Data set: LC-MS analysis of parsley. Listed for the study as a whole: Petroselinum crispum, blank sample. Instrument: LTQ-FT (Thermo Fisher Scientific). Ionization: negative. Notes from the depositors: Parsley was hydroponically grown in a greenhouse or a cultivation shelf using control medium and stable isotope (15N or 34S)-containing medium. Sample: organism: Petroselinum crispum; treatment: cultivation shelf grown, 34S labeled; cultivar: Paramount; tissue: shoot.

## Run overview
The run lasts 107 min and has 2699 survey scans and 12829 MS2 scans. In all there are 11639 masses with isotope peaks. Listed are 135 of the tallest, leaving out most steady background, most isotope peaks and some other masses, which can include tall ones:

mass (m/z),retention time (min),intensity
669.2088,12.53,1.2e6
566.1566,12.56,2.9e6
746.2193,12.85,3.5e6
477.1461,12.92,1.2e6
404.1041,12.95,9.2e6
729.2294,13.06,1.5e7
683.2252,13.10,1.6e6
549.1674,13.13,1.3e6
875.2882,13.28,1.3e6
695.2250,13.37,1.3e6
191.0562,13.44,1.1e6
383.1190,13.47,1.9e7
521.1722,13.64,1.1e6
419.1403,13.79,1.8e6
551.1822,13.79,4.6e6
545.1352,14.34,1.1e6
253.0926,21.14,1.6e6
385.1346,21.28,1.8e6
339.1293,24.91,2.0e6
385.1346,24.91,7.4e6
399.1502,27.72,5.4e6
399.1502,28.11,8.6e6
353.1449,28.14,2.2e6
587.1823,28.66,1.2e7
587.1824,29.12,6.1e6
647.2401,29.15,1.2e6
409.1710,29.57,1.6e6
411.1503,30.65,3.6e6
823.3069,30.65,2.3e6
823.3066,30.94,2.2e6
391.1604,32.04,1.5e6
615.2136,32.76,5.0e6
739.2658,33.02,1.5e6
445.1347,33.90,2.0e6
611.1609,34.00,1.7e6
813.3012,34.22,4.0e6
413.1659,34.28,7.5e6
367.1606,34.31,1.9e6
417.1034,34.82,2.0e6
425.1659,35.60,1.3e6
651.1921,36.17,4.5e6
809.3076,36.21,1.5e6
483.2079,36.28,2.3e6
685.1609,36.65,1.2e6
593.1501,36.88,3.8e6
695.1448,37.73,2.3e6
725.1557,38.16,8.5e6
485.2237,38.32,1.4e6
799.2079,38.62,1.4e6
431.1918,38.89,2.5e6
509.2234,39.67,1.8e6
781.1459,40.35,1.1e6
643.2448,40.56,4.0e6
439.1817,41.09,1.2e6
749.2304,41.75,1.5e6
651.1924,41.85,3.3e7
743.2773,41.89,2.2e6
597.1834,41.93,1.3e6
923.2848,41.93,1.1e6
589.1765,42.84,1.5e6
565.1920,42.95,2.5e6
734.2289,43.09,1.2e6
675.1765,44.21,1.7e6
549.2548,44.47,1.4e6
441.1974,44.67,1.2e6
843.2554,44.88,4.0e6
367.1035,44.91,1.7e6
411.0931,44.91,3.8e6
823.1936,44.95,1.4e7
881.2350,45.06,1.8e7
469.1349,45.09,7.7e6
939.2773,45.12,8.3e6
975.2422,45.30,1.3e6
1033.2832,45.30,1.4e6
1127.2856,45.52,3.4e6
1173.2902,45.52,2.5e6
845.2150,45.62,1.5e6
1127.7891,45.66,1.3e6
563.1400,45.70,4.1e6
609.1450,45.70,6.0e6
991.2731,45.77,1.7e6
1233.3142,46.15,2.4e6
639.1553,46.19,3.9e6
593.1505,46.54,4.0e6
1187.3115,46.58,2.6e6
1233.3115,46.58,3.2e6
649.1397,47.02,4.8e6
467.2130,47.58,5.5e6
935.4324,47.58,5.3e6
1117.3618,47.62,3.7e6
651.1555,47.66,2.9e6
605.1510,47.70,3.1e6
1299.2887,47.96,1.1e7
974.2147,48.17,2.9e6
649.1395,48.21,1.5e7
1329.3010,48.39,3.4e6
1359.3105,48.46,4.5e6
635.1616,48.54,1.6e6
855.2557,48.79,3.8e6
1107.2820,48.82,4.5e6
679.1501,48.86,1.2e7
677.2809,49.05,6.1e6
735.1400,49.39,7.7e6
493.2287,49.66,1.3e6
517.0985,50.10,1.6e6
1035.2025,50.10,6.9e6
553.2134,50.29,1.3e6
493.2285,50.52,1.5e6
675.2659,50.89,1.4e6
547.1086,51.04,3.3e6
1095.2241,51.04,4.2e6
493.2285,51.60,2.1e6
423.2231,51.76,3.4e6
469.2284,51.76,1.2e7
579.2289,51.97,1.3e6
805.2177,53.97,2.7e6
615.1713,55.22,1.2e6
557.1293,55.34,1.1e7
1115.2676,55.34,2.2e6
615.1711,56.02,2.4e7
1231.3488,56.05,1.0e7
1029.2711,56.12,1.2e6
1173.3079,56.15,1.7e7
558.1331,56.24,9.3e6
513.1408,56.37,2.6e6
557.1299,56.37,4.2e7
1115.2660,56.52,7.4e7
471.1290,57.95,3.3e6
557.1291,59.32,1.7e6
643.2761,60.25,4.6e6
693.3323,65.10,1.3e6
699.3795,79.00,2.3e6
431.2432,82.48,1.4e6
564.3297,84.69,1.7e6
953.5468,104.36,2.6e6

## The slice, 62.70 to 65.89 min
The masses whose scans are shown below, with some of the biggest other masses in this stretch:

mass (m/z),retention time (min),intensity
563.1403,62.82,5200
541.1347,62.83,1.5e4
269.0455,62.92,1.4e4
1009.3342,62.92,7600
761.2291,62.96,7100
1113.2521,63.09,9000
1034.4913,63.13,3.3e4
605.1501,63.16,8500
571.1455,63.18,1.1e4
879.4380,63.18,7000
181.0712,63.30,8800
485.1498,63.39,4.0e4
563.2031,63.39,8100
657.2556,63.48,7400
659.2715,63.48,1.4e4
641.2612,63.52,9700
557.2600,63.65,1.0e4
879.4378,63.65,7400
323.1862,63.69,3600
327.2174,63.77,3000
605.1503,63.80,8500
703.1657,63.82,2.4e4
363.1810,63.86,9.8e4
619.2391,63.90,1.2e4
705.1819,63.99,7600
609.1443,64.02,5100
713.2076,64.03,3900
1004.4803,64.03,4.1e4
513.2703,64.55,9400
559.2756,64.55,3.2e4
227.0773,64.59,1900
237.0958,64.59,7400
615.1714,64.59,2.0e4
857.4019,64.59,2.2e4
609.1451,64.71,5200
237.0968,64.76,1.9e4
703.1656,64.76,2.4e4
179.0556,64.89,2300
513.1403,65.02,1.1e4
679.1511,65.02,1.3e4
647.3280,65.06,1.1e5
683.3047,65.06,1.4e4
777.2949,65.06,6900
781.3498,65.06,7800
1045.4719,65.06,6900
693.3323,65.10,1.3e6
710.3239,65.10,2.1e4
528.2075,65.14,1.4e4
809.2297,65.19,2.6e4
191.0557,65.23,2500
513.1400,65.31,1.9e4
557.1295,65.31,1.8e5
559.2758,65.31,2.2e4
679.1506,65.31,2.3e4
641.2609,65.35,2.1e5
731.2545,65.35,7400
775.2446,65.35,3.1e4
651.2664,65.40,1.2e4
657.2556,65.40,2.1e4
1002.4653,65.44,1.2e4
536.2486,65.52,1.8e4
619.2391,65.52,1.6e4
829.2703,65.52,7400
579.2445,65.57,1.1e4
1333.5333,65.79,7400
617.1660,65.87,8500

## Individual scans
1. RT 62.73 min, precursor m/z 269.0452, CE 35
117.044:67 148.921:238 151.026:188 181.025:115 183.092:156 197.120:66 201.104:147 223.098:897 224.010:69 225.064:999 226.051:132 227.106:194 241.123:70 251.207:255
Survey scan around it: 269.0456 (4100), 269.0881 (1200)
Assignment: The ion is C15H9O5-. A better scan would help confirm this. Some main peaks are unassigned, so the spectrum may be mixed.

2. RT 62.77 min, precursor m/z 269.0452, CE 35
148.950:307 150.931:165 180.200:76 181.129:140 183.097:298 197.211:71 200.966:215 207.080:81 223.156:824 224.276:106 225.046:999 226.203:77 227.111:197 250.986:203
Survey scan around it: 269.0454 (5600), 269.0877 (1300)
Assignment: The ion is C15H9O5-. A better scan would help confirm this. Some main peaks are unassigned, so the spectrum may be mixed.

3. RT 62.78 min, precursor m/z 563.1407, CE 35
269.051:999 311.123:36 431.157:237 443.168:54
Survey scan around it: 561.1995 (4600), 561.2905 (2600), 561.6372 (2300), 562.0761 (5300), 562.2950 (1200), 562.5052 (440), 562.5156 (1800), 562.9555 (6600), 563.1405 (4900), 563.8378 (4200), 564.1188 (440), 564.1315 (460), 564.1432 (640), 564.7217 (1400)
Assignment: Ion formula probably C26H27O14-. A better scan would help confirm this. The spectrum may be mixed.
Possible structures for C26H28O14 [M-H]- (probability): Schaftoside, O=c1cc(-c2ccc(O)cc2)oc2c(C3OCC(O)C(O)C3O)c(O)c(C3OC(CO)C(O)C(O)C3O)c(O)c12 16%; Apiin, O=c1cc(-c2ccc(O)cc2)oc2cc(OC3OC(CO)C(O)C(O)C3OC3OCC(O)(CO)C3O)cc(O)c12 5%; Isoschaftoside, O=c1cc(-c2ccc(O)cc2)oc2c(C3OC(CO)C(O)C(O)C3O)c(O)c(C3OCC(O)C(O)C3O)c(O)c12 3%; other 76%
Peak assignments: m/z 269.051 C8H13O10-

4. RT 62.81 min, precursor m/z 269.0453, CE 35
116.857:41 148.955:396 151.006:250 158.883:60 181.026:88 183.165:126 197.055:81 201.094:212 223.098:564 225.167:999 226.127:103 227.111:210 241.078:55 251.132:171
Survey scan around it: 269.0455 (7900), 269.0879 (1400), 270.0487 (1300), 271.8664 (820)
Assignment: Ion formula probably C15H9O5-. Some main peaks are unassigned, so the spectrum may be mixed.

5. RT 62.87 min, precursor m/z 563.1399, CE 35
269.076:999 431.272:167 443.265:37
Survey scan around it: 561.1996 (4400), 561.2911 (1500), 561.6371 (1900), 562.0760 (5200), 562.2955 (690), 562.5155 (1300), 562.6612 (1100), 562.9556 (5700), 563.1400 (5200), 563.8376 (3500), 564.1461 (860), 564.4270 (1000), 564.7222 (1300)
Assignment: The ion is C26H27O14-. A better scan would help confirm this. Some main peaks are unassigned, so the spectrum may be mixed. The spectrum may be mixed.

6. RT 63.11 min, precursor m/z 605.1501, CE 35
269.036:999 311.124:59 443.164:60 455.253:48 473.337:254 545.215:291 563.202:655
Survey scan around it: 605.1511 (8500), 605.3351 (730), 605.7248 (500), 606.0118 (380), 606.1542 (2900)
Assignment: Ion formula probably C28H29O15-. A better scan would help confirm this. Some main peaks are unassigned, so the spectrum may be mixed.

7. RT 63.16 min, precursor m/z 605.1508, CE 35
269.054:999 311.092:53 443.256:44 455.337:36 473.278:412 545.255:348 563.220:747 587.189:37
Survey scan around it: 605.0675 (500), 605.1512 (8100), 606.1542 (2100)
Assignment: The ion is C28H29O15-. A better scan would help confirm this. Some main peaks are unassigned, so the spectrum may be mixed.

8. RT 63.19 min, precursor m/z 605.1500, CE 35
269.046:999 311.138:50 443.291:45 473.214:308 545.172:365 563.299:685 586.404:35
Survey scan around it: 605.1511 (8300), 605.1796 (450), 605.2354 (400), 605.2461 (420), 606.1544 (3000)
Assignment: The ion is C28H29O15-. A better scan would help confirm this.

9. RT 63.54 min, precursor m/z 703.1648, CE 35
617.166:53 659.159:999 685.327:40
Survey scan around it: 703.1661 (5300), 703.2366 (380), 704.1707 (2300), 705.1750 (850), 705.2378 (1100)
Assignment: Ranked ion formulas (unconfirmed): C29H33F2N2O14S- 1.00. Top candidate: [M-H]- of C29H34F2N2O14S. Assuming C29H33F2N2O14S-: assigned ions: 659.159 C27H32FN2O14S-, 617.166 C25H33N2O14S-. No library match.

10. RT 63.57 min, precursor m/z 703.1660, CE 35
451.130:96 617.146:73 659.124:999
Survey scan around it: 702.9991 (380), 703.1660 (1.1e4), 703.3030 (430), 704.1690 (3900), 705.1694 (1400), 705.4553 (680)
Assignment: Ion C28H32FN2O18-; neutral C28H33FN2O18, RDBE 13; structure open.
Peak assignments: m/z 659.124 C27H28FO18- (loss of CH4N2)

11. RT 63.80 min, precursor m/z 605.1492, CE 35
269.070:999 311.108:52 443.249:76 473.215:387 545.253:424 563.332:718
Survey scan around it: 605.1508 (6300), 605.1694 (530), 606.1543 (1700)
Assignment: The ion is C28H29O15-. A better scan would help confirm this. Some main peaks are unassigned, so the spectrum may be mixed.

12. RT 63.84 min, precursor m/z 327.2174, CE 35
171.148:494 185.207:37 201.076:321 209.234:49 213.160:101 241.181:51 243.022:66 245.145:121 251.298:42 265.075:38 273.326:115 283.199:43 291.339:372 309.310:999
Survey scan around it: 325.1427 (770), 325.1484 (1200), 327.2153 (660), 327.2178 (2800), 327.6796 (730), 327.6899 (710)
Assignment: Ion formula probably C18H31O5-. Some main peaks are unassigned, so the spectrum may be mixed.

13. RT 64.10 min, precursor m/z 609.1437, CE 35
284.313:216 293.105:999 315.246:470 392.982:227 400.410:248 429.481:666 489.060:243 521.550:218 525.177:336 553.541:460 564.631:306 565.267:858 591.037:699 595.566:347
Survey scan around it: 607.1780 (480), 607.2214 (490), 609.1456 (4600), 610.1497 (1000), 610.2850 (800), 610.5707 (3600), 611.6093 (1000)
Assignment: Ion formula probably C27H29O16-. A better scan would help confirm this. Some main peaks are unassigned, so the spectrum may be mixed.

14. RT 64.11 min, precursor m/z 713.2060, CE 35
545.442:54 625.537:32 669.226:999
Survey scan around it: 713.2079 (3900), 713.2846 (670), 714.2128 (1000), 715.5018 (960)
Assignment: Ranked ion formulas (unconfirmed): C28H42O19P- 0.39. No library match.

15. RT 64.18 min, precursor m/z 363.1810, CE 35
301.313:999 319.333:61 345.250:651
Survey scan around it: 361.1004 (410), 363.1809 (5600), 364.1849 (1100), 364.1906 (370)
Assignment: Ion formula probably C20H27O6-. Some main peaks are unassigned, so the spectrum may be mixed.

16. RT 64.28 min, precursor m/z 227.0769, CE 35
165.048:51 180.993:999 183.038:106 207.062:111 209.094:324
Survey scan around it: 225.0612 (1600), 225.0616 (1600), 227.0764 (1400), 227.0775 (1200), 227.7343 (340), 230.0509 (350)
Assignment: Ion formula probably C7H15O8-. A better scan would help confirm this. Some main peaks are unassigned, so the spectrum may be mixed. The spectrum may be mixed.

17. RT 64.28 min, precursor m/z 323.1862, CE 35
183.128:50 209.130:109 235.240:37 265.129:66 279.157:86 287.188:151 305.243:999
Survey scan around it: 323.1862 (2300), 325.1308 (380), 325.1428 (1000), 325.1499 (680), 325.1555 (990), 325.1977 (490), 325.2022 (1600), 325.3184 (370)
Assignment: Ion formula probably C18H27O5-. Some main peaks are unassigned, so the spectrum may be mixed.

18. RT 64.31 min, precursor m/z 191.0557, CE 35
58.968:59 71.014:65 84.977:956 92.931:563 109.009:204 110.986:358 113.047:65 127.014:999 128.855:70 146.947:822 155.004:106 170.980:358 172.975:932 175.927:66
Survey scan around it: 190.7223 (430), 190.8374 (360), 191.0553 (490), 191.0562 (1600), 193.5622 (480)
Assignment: Ion formula probably C7H11O6-. Some main peaks are unassigned, so the spectrum may be mixed.

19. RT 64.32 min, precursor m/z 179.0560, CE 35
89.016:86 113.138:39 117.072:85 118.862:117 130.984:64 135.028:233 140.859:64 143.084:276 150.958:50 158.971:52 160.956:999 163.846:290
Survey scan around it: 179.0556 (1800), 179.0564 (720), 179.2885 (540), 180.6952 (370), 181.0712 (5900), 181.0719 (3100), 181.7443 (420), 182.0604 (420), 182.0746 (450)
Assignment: Ion formula probably C6H11O6-. Some main peaks are unassigned, so the spectrum may be mixed.

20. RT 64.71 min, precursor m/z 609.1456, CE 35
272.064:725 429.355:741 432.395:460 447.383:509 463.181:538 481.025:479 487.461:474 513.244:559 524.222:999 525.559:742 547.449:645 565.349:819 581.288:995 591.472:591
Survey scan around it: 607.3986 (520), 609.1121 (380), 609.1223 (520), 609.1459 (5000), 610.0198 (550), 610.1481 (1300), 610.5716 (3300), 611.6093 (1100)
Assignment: Ion formula probably C27H29O16-. Some main peaks are unassigned, so the spectrum may be mixed.

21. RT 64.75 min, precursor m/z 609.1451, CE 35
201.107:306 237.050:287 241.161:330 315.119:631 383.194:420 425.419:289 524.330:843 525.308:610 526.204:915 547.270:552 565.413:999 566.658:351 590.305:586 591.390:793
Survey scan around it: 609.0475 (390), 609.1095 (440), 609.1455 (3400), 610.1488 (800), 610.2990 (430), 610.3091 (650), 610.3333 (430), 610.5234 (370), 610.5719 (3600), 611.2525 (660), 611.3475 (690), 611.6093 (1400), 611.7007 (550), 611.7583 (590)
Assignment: Ion formula probably C27H29O16-. Some main peaks are unassigned, so the spectrum may be mixed.

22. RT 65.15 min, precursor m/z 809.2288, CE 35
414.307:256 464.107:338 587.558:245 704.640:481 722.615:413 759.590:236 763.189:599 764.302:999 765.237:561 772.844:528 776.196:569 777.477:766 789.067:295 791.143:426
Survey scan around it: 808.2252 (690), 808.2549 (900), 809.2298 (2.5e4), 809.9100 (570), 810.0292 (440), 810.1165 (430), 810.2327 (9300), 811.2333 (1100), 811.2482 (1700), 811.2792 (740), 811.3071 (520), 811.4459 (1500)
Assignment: Neutral losses: CO2 to 765.237, C2H6O to 763.189. No formula scored well. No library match.

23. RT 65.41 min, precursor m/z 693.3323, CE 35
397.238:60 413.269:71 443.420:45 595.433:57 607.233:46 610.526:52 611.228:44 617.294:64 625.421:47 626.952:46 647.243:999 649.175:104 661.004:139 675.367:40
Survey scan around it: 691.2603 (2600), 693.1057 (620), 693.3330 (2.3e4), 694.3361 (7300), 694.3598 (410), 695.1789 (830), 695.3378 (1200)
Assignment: Ion formula probably C32H53O16-. A better scan would help confirm this. Some main peaks are unassigned, so the spectrum may be mixed.

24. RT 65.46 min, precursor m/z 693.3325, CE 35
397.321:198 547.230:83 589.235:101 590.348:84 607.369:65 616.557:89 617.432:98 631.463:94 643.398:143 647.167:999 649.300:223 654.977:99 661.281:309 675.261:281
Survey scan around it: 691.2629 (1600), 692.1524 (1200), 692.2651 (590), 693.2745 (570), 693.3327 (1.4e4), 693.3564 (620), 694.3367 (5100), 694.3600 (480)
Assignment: Ion formula probably C32H53O16-. A better scan would help confirm this. Some main peaks are unassigned, so the spectrum may be mixed.

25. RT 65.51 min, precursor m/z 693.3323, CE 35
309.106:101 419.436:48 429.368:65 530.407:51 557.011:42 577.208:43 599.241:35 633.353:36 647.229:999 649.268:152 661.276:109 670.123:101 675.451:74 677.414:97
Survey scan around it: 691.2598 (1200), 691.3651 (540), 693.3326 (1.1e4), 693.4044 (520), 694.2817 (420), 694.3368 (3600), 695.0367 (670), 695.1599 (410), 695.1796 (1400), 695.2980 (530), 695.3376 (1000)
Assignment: Ion formula probably C32H53O16-. A better scan would help confirm this. Some main peaks are unassigned, so the spectrum may be mixed.

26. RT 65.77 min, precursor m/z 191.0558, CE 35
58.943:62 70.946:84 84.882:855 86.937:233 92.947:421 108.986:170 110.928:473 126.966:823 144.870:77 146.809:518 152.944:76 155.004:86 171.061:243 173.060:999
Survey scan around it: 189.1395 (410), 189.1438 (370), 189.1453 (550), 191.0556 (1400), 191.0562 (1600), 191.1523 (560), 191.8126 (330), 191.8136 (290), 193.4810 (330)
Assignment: Ion formula probably C7H11O6-. Some main peaks are unassigned, so the spectrum may be mixed. The spectrum may be mixed.

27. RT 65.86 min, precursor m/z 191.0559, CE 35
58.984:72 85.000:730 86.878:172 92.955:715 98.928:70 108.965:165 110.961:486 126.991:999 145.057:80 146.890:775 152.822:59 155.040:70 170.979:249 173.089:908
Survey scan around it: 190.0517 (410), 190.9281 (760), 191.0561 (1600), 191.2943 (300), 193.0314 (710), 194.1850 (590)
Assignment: Ion formula probably C7H11O6-. Some main peaks are unassigned, so the spectrum may be mixed.

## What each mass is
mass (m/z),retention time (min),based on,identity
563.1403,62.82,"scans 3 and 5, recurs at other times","tentatively C26H27O14- (the spectrum may be mixed) (perhaps background, or a peak's tail)"
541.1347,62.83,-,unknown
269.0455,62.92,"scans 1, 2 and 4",probably C15H9O5- (the spectrum may be mixed)
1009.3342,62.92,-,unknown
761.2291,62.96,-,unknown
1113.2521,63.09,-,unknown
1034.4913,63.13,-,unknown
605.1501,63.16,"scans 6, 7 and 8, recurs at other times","tentatively C28H29O15- (the spectrum may be mixed) (perhaps background, or a peak's tail)"
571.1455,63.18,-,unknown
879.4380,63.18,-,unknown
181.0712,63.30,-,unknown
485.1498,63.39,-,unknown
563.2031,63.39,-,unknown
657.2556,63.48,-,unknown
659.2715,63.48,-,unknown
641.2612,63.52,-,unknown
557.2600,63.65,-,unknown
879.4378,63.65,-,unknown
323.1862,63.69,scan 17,tentatively C18H27O5- (the spectrum may be mixed)
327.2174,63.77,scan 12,tentatively C18H31O5- (the spectrum may be mixed)
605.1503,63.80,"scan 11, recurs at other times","probably C28H29O15- (the spectrum may be mixed) (perhaps background, or a peak's tail)"
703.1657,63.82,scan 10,C28H32FN2O18-
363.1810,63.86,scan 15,tentatively C20H27O6- (the spectrum may be mixed)
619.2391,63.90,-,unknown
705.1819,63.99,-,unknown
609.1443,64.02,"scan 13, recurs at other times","tentatively C27H29O16- (the spectrum may be mixed) (perhaps background, or a peak's tail)"
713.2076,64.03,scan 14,unknown
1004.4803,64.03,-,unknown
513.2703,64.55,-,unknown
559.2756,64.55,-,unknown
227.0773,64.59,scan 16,tentatively C7H15O8- (the spectrum may be mixed)
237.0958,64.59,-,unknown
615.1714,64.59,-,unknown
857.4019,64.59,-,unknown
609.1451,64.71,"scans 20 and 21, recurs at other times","tentatively C27H29O16- (the spectrum may be mixed) (perhaps background, or a peak's tail)"
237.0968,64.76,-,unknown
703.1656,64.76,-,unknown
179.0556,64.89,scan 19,tentatively C6H11O6- (the spectrum may be mixed)
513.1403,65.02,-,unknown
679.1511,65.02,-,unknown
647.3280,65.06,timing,probably [M-H]- of the molecule that gives 693.3323 (tentatively C31H52O14)
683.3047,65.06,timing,probably [M+Cl]- of the molecule that gives 693.3323 (tentatively C31H52O14)
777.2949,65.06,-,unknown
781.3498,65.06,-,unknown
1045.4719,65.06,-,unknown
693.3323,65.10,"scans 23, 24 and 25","tentatively C32H53O16- (the spectrum may be mixed), which with 647.3280, 683.3047 and 710.3239 fits [M+HCOO]- of C31H52O14"
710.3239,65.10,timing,probably [M+NO3]- of the molecule that gives 693.3323 (tentatively C31H52O14)
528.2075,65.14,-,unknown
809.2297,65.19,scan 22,unknown
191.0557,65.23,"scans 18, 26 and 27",tentatively C7H11O6- (the spectrum may be mixed)
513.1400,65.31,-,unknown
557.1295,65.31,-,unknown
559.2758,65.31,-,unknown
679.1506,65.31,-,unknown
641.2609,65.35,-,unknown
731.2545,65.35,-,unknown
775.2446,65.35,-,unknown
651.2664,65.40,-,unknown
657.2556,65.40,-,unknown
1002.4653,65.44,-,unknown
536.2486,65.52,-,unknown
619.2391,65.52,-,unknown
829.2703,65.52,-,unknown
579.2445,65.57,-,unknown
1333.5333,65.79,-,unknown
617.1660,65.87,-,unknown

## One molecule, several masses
- At 65.10 min, 4 masses probably come from one molecule, C31H52O14: 693.3323 [M+HCOO]-, 647.3280 [M-H]-, 683.3047 [M+Cl]- and 710.3239 [M+NO3]-.